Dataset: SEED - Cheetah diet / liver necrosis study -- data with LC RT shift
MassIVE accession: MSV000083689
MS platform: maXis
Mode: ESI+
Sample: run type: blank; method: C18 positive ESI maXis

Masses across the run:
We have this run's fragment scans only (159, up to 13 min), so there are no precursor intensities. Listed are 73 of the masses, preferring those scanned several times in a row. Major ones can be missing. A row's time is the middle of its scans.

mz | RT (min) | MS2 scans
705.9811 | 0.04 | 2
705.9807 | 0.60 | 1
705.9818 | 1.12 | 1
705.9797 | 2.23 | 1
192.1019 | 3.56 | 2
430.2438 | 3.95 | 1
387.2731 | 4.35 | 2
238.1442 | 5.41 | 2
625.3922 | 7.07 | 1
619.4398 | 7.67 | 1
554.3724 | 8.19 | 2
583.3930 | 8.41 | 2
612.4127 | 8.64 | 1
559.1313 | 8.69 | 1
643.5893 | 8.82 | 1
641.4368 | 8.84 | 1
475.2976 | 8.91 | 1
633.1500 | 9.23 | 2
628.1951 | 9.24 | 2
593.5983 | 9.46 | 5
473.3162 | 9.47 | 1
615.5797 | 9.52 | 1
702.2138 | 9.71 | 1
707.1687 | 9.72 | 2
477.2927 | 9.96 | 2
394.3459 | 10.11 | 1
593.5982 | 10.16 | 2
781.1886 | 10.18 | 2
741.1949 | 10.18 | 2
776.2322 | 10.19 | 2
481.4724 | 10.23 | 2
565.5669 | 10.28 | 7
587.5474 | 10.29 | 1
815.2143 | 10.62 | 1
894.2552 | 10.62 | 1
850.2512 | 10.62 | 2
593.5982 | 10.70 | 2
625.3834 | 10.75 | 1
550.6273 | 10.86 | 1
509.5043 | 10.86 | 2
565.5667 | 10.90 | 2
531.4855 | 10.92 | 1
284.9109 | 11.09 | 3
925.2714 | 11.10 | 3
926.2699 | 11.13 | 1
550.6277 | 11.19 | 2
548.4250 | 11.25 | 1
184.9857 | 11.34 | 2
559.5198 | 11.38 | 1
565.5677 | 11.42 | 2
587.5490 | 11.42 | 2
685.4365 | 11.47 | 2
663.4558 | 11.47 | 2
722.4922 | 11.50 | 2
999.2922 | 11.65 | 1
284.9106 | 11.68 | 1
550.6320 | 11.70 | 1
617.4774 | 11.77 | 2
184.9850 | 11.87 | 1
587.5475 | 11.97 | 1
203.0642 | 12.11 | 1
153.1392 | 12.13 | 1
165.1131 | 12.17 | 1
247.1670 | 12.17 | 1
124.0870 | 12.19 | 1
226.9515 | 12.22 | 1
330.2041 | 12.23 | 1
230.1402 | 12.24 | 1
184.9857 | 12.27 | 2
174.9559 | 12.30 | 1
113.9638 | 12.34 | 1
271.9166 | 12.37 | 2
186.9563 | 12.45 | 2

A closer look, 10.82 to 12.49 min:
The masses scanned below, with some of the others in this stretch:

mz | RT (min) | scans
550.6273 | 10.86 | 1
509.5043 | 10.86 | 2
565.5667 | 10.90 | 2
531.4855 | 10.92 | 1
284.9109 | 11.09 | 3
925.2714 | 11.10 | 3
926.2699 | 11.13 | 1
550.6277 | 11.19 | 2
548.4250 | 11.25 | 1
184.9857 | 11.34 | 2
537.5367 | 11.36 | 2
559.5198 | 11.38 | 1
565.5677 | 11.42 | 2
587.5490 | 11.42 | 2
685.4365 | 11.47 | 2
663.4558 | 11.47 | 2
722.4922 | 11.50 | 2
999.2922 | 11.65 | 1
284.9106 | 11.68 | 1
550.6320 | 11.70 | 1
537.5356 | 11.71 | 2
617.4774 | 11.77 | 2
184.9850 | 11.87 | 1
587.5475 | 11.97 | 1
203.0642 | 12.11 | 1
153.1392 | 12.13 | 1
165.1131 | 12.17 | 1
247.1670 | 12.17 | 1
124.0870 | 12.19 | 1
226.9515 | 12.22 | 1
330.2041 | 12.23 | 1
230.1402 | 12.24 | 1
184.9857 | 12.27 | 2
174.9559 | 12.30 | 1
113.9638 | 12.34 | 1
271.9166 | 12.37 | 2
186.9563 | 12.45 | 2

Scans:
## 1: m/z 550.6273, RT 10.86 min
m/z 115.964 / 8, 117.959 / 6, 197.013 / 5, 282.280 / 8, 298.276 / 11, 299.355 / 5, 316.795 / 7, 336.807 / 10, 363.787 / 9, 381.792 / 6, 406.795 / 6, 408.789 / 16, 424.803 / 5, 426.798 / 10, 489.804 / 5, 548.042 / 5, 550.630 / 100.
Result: Likely inorganic or metal-containing ion.

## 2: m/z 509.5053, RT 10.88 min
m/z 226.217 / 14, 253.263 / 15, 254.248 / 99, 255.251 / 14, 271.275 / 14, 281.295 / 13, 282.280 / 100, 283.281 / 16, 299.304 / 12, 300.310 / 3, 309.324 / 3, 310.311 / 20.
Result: Tentatively N-[2-(tetradecanoylamino)ethyl]hexadecanamide, CCCCCCCCCCCCCCCC(=O)NCCNC(=O)CCCCCCCCCCCCC or a related isomer (C32H64N2O2, [M+H]+). Likely class: Fatty Acyls.
Fragment ions:
- 226.217: C14H28NO+
- 253.263: C16H33N2+
- 254.248: C16H32NO+
- 271.275: C16H35N2O+
- 281.295: C18H37N2+
- 282.280: C18H36NO+
- 310.311: C20H40NO+

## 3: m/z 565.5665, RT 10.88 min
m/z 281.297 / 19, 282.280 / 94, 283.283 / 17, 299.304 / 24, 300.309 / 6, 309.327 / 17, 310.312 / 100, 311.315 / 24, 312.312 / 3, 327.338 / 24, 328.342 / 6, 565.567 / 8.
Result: Likely N-[2-(hexadecanoylamino)ethyl]octadecanamide, CCCCCCCCCCCCCCCCCC(=O)NCCNC(=O)CCCCCCCCCCCCCCC or a close isomer (C36H72N2O2, [M+H]+). Likely class: Fatty Acyls.
Fragment ions:
- 282.280: C18H36NO+
- 299.304: C18H39N2O+
- 309.327: C20H41N2+
- 310.312: C20H40NO+
- 327.338: C20H43N2O+
- 565.567: C36H73N2O2+ (precursor)

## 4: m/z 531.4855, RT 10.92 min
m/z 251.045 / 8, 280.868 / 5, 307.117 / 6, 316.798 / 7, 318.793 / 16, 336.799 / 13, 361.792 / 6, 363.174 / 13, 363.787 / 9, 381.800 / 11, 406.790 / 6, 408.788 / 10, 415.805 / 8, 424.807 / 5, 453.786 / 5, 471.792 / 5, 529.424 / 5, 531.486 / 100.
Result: Elutes with scan 2, and the two masses fit one molecule, C32H64N2O2, as [M+H]+ there and [M+Na]+ here. That would make the ion C32H64N2NaO2+.

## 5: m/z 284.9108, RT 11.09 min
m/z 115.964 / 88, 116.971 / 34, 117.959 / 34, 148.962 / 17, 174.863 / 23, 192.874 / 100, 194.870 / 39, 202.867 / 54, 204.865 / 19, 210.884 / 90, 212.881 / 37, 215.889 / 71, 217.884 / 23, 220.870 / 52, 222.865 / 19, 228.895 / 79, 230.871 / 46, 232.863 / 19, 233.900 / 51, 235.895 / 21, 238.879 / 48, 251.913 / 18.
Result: Likely inorganic or metal-containing ion.

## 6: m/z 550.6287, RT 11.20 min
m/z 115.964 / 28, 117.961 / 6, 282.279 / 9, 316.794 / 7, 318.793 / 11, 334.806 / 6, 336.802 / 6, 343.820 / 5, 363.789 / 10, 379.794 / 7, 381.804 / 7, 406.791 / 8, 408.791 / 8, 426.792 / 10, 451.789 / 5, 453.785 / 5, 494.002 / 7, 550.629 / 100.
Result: Likely inorganic or metal-containing ion.

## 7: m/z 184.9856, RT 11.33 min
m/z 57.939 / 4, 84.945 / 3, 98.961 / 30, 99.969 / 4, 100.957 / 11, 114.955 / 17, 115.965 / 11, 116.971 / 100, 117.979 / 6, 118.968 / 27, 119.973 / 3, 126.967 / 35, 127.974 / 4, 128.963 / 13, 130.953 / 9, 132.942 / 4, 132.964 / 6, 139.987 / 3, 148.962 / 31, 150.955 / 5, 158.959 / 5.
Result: Likely inorganic or metal-containing ion.

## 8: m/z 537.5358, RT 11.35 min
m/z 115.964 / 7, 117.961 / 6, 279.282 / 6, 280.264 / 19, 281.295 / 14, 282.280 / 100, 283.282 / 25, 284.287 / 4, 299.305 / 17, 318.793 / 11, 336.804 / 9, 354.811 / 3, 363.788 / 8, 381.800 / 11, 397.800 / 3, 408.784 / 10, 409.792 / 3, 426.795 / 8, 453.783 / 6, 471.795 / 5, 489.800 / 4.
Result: Tentatively N-[2-(hexadecanoylamino)ethyl]hexadecanamide, CCCCCCCCCCCCCCCC(=O)NCCNC(=O)CCCCCCCCCCCCCCC or a related isomer (C34H68N2O2, [M+H]+). Likely class: Fatty Acyls.
Fragment ions:
- 280.264: C18H34NO+
- 281.295: C18H37N2+
- 282.280: C18H36NO+
- 299.305: C18H39N2O+

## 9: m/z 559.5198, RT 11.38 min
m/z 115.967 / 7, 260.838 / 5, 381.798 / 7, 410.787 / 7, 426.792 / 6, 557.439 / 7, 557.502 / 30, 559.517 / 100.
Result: Best ion formula, uncertain: C34H68N2NaO2+. Another ion of the same compound would help confirm this.

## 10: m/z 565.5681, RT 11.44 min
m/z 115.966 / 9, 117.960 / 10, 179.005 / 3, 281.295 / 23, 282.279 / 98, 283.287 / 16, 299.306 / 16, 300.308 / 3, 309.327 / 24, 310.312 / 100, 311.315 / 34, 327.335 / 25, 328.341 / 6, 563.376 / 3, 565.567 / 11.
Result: Likely N-[2-(hexadecanoylamino)ethyl]octadecanamide, CCCCCCCCCCCCCCCCCC(=O)NCCNC(=O)CCCCCCCCCCCCCCC or a close isomer (C36H72N2O2, [M+H]+). Likely class: Fatty Acyls.
Fragment ions:
- 281.295: C18H37N2+
- 282.279: C18H36NO+
- 299.306: C18H39N2O+
- 309.327: C20H41N2+
- 310.312: C20H40NO+
- 565.567: C36H73N2O2+ (precursor)

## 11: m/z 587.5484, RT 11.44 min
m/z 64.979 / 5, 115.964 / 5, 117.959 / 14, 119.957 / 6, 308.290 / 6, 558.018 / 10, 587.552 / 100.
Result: Elutes with scan 10, and the two masses fit one molecule, C36H72N2O2, as [M+H]+ there and [M+Na]+ here. The ion is then C36H72N2NaO2+.

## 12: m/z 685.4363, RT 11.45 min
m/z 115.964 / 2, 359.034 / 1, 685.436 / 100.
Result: [M+Na]+ of C42H63O4P; best candidate, uncertain: Tris(2,4-di-tert-butylphenyl)phosphate, CC(C)(C)c1ccc(OP(=O)(Oc2ccc(C(C)(C)C)cc2C(C)(C)C)Oc2ccc(C(C)(C)C)cc2C(C)(C)C)c(C(C)(C)C)c1. This scan alone may not settle the call.
Ranked candidates for C42H63O4P [M+Na]+:
- Tris(2,4-di-tert-butylphenyl)phosphate, CC(C)(C)c1ccc(OP(=O)(Oc2ccc(C(C)(C)C)cc2C(C)(C)C)Oc2ccc(C(C)(C)C)cc2C(C)(C)C)c(C(C)(C)C)c1, p=63%
- not listed, p=37%

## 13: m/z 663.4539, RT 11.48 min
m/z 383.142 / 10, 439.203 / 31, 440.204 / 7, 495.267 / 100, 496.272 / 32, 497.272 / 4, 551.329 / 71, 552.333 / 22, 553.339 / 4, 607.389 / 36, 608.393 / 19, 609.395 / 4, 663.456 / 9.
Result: Appears at about the same time as scan 12, and together they fit one molecule, C42H63O4P, as [M+Na]+ there and [M+H]+ here. C42H63O4P, seen as [M+H]+. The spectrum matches Tris(2,4-di-tert-butylphenyl)phosphate, CC(C)(C)c1ccc(OP(=O)(Oc2ccc(C(C)(C)C)cc2C(C)(C)C)Oc2ccc(C(C)(C)C)cc2C(C)(C)C)c(C(C)(C)C)c1 (MSI level 2). (Organic acids and derivatives > Organic phosphoric acids and derivatives).
Fragment ions:
- 383.142: C22H24O4P+
- 439.203: C26H32O4P+
- 495.267: C30H40O4P+
- 551.329: C34H48O4P+
- 607.389: C38H56O4P+ (C4H8 lost)
- 663.456: C42H64O4P+ (precursor)

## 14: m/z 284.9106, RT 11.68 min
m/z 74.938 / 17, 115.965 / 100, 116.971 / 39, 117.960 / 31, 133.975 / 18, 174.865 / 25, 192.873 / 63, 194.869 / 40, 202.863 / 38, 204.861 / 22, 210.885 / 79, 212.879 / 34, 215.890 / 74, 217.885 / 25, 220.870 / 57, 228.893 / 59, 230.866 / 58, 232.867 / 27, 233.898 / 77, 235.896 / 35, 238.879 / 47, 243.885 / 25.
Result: Likely inorganic or metal-containing ion.

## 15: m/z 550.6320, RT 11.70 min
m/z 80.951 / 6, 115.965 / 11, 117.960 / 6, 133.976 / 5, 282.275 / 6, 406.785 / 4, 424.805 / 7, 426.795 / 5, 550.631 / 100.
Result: Likely inorganic or metal-containing ion.

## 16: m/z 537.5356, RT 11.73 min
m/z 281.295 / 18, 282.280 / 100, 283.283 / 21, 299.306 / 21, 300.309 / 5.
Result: Tentatively N-[2-(hexadecanoylamino)ethyl]hexadecanamide, CCCCCCCCCCCCCCCC(=O)NCCNC(=O)CCCCCCCCCCCCCCC or a related isomer (C34H68N2O2, [M+H]+). Likely class: Fatty Acyls.
Fragment ions:
- 281.295: C18H37N2+
- 282.280: C18H36NO+
- 299.306: C18H39N2O+

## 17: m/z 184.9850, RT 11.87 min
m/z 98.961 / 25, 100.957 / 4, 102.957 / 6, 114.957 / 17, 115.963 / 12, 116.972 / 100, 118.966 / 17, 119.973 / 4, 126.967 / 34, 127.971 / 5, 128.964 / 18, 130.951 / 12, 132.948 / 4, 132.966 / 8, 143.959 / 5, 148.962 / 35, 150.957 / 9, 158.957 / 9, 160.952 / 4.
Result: Likely inorganic or metal-containing ion.

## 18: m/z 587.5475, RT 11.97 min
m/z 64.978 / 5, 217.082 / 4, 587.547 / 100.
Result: Composition C36H72N2NaO2+; not identified further. Another ion of the same compound would help confirm this.

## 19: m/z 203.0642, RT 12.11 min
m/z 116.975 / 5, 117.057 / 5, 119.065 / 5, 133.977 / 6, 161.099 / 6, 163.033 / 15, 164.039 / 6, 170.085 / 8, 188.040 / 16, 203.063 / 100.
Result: Likely formula C11H10N2S ([M+H]+, ion C11H11N2S+). Likely class: Benzimidazoles. This scan alone may not settle the call.
Fragment ions:
- 117.057: C8H7N+•
- 163.033: C8H7N2S+ (C3H4 lost)
- 170.085: C11H10N2+•
- 188.040: C10H8N2S+•
- 203.063: C11H11N2S+ (precursor)
Ranked candidates:
- 1,6-dimethyl-[1,3]thiazolo[3,2-a]benzimidazole, Cc1ccc2c(c1)nc1scc(C)n12 as [M+H]+, p=25%
- 1,4-dimethyl-[1,3]thiazolo[3,2-a]benzimidazol-4-ium, Cc1csc2n1c1ccccc1[n+]2C as [M]+, p=14%
- Cc1ccc2nc3scc(C)n3c2c1 as [M+H]+ (in silico), p=9%
- not listed, p=52%

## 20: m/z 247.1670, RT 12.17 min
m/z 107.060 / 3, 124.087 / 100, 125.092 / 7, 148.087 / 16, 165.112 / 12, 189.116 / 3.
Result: Best ion formula, uncertain: C12H19N6+.
Fragment ions:
- 124.087: C6H10N3+
- 148.087: C8H10N3+ (C4H9N3 lost)

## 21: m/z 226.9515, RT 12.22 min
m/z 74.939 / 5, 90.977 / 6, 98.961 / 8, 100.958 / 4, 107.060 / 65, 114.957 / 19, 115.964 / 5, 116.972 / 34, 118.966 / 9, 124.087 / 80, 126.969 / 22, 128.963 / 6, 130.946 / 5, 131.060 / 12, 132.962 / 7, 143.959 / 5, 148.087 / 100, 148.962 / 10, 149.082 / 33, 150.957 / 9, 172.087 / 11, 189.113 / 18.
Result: Likely salt cluster ion. This scan alone may not settle the call.

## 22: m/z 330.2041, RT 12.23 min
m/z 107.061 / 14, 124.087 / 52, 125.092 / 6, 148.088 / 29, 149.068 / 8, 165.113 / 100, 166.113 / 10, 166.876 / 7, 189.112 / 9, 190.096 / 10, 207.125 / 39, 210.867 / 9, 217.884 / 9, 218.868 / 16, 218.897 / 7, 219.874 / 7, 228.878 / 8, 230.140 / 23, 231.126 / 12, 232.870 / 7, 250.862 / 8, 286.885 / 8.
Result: Unknown.

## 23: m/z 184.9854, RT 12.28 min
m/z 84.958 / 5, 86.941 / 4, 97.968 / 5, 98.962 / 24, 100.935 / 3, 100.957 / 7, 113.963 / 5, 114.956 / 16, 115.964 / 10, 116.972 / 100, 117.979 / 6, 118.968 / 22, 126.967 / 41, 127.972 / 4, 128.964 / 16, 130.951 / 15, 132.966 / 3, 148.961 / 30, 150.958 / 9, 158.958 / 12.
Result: Likely inorganic or metal-containing ion.

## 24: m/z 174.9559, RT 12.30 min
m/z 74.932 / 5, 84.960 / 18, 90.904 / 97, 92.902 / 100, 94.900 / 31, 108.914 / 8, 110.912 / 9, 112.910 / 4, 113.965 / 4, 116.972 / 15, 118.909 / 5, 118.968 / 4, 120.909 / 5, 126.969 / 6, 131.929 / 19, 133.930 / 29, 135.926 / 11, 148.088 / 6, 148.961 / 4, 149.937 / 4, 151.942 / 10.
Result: Likely inorganic or metal-containing ion.

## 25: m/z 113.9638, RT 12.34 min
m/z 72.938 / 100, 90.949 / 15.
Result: Likely iron adduct ion: FeC2H4NO+.

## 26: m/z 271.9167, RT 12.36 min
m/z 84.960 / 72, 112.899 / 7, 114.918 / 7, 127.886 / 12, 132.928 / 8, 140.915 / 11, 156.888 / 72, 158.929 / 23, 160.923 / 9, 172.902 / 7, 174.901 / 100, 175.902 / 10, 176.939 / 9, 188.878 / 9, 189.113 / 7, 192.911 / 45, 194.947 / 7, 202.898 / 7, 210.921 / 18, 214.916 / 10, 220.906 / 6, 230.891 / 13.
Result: Likely inorganic or metal-containing ion.

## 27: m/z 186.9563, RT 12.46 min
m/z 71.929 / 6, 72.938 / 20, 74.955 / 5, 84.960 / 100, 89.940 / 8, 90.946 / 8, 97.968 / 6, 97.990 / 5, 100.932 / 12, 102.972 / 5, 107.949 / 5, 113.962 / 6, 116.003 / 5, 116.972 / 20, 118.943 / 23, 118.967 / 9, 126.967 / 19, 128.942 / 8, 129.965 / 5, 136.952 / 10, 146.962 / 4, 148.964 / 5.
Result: Likely inorganic or metal-containing ion.

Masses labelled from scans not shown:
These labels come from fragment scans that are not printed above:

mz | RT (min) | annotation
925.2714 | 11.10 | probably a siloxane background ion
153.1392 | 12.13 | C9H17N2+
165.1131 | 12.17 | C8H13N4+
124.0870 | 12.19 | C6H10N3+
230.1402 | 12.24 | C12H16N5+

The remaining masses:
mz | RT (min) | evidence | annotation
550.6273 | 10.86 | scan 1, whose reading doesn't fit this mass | not assigned
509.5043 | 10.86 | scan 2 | tentatively N-[2-(tetradecanoylamino)ethyl]hexadecanamide or an isomer, C32H64N2O2 [M+H]+, usually a lab contaminant
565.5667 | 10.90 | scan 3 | likely N-[2-(hexadecanoylamino)ethyl]octadecanamide or an isomer, C36H72N2O2 [M+H]+, usually a lab contaminant
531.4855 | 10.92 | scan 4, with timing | probably [M+Na]+ of the molecule that gives 509.5043 (C32H64N2O2), usually a lab contaminant
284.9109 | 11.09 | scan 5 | probably an inorganic or metal-containing ion
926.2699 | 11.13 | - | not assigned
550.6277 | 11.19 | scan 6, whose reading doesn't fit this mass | not assigned
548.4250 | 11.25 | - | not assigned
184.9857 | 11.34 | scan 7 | probably an inorganic or metal-containing ion
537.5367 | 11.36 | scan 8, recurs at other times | tentatively N-[2-(hexadecanoylamino)ethyl]hexadecanamide or an isomer, C34H68N2O2 [M+H]+, usually a lab contaminant (perhaps background, or a peak's tail)
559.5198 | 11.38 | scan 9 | tentatively C34H68N2NaO2+
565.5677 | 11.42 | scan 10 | likely N-[2-(hexadecanoylamino)ethyl]octadecanamide or an isomer, C36H72N2O2 [M+H]+, usually a lab contaminant
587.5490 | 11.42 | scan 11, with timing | probably [M+Na]+ of the molecule that gives 565.5677 (likely N-[2-(hexadecanoylamino)ethyl]octadecanamide or an isomer), usually a lab contaminant
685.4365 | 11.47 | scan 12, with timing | probably [M+Na]+ of the molecule that gives 663.4558 (putatively Tris(2,4-di-tert-butylphenyl)phosphate), usually a lab contaminant
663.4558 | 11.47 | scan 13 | putatively Tris(2,4-di-tert-butylphenyl)phosphate, C42H63O4P [M+H]+, usually a lab contaminant
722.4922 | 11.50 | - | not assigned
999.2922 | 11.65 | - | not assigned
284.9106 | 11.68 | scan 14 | probably an inorganic or metal-containing ion
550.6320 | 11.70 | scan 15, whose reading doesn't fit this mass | not assigned
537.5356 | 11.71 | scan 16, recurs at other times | tentatively N-[2-(hexadecanoylamino)ethyl]hexadecanamide or an isomer, C34H68N2O2 [M+H]+, usually a lab contaminant (perhaps background, or a peak's tail)
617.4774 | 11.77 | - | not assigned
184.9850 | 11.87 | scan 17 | probably an inorganic or metal-containing ion
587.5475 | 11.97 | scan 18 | probably C36H72N2NaO2+
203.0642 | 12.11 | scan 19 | probably C11H10N2S [M+H]+
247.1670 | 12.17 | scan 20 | tentatively C12H19N6+
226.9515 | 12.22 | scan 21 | probably a salt cluster ion
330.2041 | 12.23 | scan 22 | not assigned
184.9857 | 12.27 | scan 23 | probably an inorganic or metal-containing ion
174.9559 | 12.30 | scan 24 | probably an inorganic or metal-containing ion
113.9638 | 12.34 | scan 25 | probably an iron adduct ion
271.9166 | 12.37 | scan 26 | probably an inorganic or metal-containing ion
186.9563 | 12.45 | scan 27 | probably an inorganic or metal-containing ion

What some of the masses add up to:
- At 10.86 min, 2 masses probably come from one molecule, tentatively N-[2-(tetradecanoylamino)ethyl]hexadecanamide or an isomer (C32H64N2O2), usually a lab contaminant: 509.5043 [M+H]+ and 531.4855 [M+Na]+.
- At 11.42 min, 2 masses probably come from one molecule, likely N-[2-(hexadecanoylamino)ethyl]octadecanamide or an isomer (C36H72N2O2), usually a lab contaminant: 565.5677 [M+H]+ and 587.5490 [M+Na]+.
- At 11.47 min, 2 masses probably come from one molecule, putatively Tris(2,4-di-tert-butylphenyl)phosphate (C42H63O4P), usually a lab contaminant: 663.4558 [M+H]+ and 685.4365 [M+Na]+.